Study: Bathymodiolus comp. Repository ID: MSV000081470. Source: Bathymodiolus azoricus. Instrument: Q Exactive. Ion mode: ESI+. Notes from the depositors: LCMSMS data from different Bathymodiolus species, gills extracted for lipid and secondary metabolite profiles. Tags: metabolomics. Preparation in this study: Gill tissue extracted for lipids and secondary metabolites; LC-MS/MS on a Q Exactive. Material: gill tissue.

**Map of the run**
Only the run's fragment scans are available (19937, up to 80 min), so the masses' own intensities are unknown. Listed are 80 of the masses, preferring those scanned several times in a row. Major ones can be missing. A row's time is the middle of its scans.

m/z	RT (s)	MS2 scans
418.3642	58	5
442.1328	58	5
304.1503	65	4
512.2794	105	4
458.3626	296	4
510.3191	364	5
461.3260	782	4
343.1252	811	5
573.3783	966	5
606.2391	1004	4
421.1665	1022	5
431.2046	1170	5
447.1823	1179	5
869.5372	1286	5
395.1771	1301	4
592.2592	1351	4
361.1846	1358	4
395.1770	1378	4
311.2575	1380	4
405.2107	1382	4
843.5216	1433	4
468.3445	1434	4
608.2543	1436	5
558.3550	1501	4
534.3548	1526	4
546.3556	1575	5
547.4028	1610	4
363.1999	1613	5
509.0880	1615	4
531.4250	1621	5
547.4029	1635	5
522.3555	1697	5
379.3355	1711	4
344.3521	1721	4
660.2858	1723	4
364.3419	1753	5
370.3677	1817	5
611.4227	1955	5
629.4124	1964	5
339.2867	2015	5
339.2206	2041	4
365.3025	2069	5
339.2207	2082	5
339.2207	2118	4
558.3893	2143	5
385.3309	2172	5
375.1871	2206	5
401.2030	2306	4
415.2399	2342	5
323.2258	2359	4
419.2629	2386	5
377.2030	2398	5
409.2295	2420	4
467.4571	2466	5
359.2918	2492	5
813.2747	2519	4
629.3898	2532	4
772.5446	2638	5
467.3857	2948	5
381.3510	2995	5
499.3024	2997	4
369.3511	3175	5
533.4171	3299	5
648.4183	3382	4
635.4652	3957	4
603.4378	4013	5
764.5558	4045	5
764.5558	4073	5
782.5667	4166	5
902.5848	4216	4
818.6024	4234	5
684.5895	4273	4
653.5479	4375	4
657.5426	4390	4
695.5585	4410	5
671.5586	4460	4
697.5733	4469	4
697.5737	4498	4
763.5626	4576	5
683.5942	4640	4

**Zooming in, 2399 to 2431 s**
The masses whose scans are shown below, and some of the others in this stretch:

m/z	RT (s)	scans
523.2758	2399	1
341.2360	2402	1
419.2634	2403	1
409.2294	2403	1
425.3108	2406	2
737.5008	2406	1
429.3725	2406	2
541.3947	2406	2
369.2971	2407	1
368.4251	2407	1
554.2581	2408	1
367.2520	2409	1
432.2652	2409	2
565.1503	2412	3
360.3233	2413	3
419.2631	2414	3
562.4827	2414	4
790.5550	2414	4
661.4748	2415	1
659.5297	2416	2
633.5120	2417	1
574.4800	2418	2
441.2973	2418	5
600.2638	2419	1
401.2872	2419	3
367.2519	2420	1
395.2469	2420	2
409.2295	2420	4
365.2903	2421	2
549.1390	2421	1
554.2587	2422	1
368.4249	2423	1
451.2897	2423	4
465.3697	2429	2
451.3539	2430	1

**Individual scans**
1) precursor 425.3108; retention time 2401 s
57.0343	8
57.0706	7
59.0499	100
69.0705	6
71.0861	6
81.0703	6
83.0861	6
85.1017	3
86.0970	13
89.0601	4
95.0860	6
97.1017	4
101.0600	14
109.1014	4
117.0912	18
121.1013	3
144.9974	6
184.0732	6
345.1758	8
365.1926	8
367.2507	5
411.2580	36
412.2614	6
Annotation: Low-mass fragments fit 117.0912 C6H13O2+, 101.0600 C5H9O2+, 86.0970 C5H12N+, 59.0499 C3H7O+, 57.0706 C4H9+. No formula scored well. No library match.

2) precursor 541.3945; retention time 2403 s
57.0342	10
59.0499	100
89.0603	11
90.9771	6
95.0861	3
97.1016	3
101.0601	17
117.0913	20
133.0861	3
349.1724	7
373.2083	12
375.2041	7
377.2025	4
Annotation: Fragment formulas: 117.0913 C6H13O2+, 101.0601 C5H9O2+, 59.0499 C3H7O+. Tentatively PPG (9), CC(O)COC(C)COC(C)COC(C)COC(C)COC(C)COC(C)COC(C)COC(C)CO (C27H56O10, [M+H]+). Class: Organooxygen compounds.
Chance of each structure for C27H56O10 [M+H]+:
- PPG (9), CC(O)COC(C)COC(C)COC(C)COC(C)COC(C)COC(C)COC(C)COC(C)CO, p=61%
- not listed, p=39%

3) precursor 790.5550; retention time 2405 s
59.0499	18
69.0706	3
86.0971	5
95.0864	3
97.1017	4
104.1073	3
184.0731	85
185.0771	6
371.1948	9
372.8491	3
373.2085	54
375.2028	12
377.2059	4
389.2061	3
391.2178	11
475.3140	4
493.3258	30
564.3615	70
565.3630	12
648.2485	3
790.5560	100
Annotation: Low-mass fragments fit 86.0971 C5H12N+, 59.0499 C3H7O+. No formula scored well. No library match.

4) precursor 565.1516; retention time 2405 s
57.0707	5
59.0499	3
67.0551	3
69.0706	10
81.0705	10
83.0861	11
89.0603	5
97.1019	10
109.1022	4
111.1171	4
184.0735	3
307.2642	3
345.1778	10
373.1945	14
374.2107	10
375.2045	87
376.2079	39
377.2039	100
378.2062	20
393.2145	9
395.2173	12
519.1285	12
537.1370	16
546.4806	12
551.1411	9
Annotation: Low-mass fragments fit 97.1019 C7H13+, 89.0603 C4H9O2+, 83.0861 C6H11+, 81.0705 C6H9+, 69.0706 C5H9+. No formula scored well. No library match.

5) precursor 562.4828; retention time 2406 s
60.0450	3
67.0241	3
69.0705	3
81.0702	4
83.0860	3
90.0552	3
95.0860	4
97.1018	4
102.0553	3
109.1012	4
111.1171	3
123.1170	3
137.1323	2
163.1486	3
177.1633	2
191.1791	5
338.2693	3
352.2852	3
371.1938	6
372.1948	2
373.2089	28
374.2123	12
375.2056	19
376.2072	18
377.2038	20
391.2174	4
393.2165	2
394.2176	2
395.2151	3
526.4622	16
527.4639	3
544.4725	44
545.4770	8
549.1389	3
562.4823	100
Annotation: Losses from the precursor: 2 H2O to 526.4622. Assigned ions: 544.4725 C35H62NO3+, 526.4622 C35H60NO2+, 191.1791 C14H23+. Likely formula C35H63NO4 ([M+H]+, ion C35H64NO4+).

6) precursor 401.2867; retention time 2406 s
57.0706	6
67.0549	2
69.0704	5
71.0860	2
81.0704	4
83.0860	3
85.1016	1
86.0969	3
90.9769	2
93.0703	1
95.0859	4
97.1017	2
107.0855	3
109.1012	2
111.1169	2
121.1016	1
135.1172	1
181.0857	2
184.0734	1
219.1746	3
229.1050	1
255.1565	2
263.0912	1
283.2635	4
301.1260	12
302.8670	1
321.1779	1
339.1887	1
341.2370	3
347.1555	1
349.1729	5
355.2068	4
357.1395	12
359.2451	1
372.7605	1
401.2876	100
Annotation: Ion formula probably C18H37N6O4+. This spectrum alone may not be enough to confirm it.

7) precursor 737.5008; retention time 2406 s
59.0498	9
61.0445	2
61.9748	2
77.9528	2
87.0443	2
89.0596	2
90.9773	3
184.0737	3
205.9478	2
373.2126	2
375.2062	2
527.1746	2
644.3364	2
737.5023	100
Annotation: Ion formula probably C36H74NaO13+. This scan alone may not settle the call.

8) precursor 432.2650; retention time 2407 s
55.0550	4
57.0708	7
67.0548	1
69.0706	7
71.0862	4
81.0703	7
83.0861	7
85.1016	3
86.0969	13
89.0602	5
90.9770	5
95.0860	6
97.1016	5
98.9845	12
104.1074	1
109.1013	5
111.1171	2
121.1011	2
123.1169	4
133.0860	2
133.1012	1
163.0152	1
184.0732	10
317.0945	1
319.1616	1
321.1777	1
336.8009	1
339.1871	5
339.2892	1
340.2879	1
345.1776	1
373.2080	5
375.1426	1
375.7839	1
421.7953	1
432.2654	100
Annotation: Low-mass fragments fit 95.0860 C7H11+, 86.0969 C5H12N+, 83.0861 C6H11+, 81.0703 C6H9+, 69.0706 C5H9+. No formula scored well. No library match.

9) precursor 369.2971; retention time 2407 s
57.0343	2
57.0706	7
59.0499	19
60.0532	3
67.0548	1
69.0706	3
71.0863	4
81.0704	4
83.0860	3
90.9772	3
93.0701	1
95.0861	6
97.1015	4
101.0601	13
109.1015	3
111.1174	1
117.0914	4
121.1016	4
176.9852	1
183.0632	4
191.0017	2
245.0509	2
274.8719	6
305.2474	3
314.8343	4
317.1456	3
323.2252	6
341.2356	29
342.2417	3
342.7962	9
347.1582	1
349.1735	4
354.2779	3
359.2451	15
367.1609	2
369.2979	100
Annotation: Low-mass fragments fit 101.0601 C5H9O2+, 95.0861 C7H11+, 81.0704 C6H9+, 59.0499 C3H7O+, 57.0706 C4H9+. No formula scored well. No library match.

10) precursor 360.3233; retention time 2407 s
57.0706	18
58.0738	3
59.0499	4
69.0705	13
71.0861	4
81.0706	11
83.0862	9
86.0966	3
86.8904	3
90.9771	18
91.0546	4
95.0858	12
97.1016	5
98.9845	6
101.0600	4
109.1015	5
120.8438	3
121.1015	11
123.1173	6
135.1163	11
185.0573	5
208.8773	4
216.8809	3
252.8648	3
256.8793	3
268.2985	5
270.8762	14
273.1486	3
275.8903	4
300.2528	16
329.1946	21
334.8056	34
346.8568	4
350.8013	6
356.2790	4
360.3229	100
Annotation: Ion formula C22H43NNaO+; adduct and structure open. This ion alone may not settle the call.

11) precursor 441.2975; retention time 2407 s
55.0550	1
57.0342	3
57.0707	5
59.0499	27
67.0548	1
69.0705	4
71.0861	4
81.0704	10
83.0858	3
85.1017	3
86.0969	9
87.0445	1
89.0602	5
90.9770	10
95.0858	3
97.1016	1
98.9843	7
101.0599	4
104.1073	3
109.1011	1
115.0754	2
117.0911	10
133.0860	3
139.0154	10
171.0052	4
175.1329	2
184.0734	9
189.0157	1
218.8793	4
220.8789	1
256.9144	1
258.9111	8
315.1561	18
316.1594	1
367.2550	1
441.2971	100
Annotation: Low-mass fragments fit 117.0911 C6H13O2+, 89.0602 C4H9O2+, 86.0969 C5H12N+, 81.0704 C6H9+, 59.0499 C3H7O+. Often a marker: 89.0602 (polyethylene glycol unit); isomers are possible. No formula scored well. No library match.

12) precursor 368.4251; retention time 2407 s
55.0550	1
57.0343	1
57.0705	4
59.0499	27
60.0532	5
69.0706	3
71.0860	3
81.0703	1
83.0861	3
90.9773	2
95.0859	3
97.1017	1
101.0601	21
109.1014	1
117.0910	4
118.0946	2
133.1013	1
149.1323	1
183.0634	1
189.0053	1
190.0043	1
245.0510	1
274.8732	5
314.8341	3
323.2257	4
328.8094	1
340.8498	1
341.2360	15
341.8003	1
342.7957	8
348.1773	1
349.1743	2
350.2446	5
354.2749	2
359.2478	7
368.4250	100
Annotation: Low-mass fragments fit 117.0910 C6H13O2+, 101.0601 C5H9O2+, 95.0859 C7H11+, 59.0499 C3H7O+, 57.0705 C4H9+. No formula scored well. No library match.

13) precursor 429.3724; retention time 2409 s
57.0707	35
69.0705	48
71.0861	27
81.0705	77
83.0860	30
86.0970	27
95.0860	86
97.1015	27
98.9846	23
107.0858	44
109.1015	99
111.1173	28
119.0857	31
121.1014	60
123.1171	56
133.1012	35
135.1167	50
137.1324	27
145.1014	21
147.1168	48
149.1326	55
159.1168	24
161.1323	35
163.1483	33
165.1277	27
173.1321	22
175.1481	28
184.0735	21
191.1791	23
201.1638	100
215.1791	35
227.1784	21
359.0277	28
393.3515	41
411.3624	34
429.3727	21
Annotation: Fragment formulas: 201.1638 C15H21+, 109.1015 C8H13+, 95.0860 C7H11+. Formula only (level 4): ion C29H49O2+; adduct uncertain.

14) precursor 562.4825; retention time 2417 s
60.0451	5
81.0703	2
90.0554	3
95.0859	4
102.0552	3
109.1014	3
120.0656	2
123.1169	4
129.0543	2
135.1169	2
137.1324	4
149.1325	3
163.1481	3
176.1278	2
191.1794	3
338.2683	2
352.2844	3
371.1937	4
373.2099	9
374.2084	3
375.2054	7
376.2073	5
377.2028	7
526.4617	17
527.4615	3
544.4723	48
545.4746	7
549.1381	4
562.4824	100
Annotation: Assigned product ions: 544.4723 C35H62NO3+, 526.4617 C35H60NO2+, 95.0859 C7H11+, 60.0451 C2H6NO+. Likely formula C35H63NO4 ([M+H]+, ion C35H64NO4+).
Chance of each structure for C35H63NO4 [M+H]+:
- 35-aminobacteriohopane-31,32,33,34-tetrol, CC(CC(O)C(O)C(O)C(O)CN)C1CCC2(C)C1CCC1(C)C2CCC2C3(C)CCCC(C)(C)C3CCC21C, p=8%
- CC(C(O)C(O)C(O)C(O)CN)C1CCC2(C)C1CCC1(C)C2CCC2C3(C)CCC(C)C(C)(C)C3CCC21C (in silico), p=4%
- not listed, p=88%

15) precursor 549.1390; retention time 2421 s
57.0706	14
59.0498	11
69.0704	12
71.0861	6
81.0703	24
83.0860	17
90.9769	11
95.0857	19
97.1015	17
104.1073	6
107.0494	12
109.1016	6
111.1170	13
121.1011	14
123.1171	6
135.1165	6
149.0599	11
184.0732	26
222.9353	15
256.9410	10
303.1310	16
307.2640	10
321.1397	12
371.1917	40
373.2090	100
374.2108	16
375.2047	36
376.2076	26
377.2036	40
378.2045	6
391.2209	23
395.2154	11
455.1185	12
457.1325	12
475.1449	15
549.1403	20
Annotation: Low-mass fragments fit 97.1015 C7H13+, 95.0857 C7H11+, 83.0860 C6H11+, 81.0703 C6H9+, 57.0706 C4H9+. No formula scored well. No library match.

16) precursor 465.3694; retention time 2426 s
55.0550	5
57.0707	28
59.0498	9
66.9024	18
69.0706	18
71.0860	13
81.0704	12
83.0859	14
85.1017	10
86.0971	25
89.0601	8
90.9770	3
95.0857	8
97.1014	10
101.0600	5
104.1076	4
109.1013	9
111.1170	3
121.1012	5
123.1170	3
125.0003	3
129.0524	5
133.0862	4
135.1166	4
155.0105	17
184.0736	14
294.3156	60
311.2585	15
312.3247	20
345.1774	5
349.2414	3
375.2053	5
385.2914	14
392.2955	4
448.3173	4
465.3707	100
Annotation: Low-mass fragments fit 86.0971 C5H12N+, 83.0859 C6H11+, 81.0704 C6H9+, 71.0860 C5H11+, 69.0706 C5H9+. No formula scored well. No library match.

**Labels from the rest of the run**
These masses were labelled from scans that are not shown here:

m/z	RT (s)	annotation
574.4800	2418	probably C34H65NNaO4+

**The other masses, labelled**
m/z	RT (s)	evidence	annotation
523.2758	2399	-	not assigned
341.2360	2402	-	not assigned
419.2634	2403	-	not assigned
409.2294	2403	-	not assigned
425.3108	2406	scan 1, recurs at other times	not assigned (perhaps background, or a peak's tail)
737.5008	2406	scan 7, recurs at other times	tentatively C36H74NaO13+ (perhaps background, or a peak's tail)
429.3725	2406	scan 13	C29H49O2+
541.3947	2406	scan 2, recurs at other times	tentatively PPG (9), C27H56O10 [M+H]+, usually a lab contaminant (perhaps background, or a peak's tail)
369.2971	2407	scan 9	not assigned
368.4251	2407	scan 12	not assigned
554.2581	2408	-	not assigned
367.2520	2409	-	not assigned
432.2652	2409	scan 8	not assigned
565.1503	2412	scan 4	not assigned
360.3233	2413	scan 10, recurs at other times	probably C22H43NNaO+ (perhaps background, or a peak's tail)
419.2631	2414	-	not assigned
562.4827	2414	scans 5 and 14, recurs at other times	probably C35H63NO4 [M+H]+ (perhaps background, or a peak's tail)
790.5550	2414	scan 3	not assigned
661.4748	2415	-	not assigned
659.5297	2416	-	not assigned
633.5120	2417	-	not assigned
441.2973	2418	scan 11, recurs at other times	not assigned (perhaps background, or a peak's tail)
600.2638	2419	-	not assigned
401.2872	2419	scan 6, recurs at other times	tentatively C18H37N6O4+ (perhaps background, or a peak's tail)
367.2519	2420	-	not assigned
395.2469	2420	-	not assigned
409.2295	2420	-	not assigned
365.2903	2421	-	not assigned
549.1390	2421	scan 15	not assigned
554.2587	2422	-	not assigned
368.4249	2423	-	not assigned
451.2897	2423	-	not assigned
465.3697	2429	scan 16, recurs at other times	not assigned (perhaps background, or a peak's tail)
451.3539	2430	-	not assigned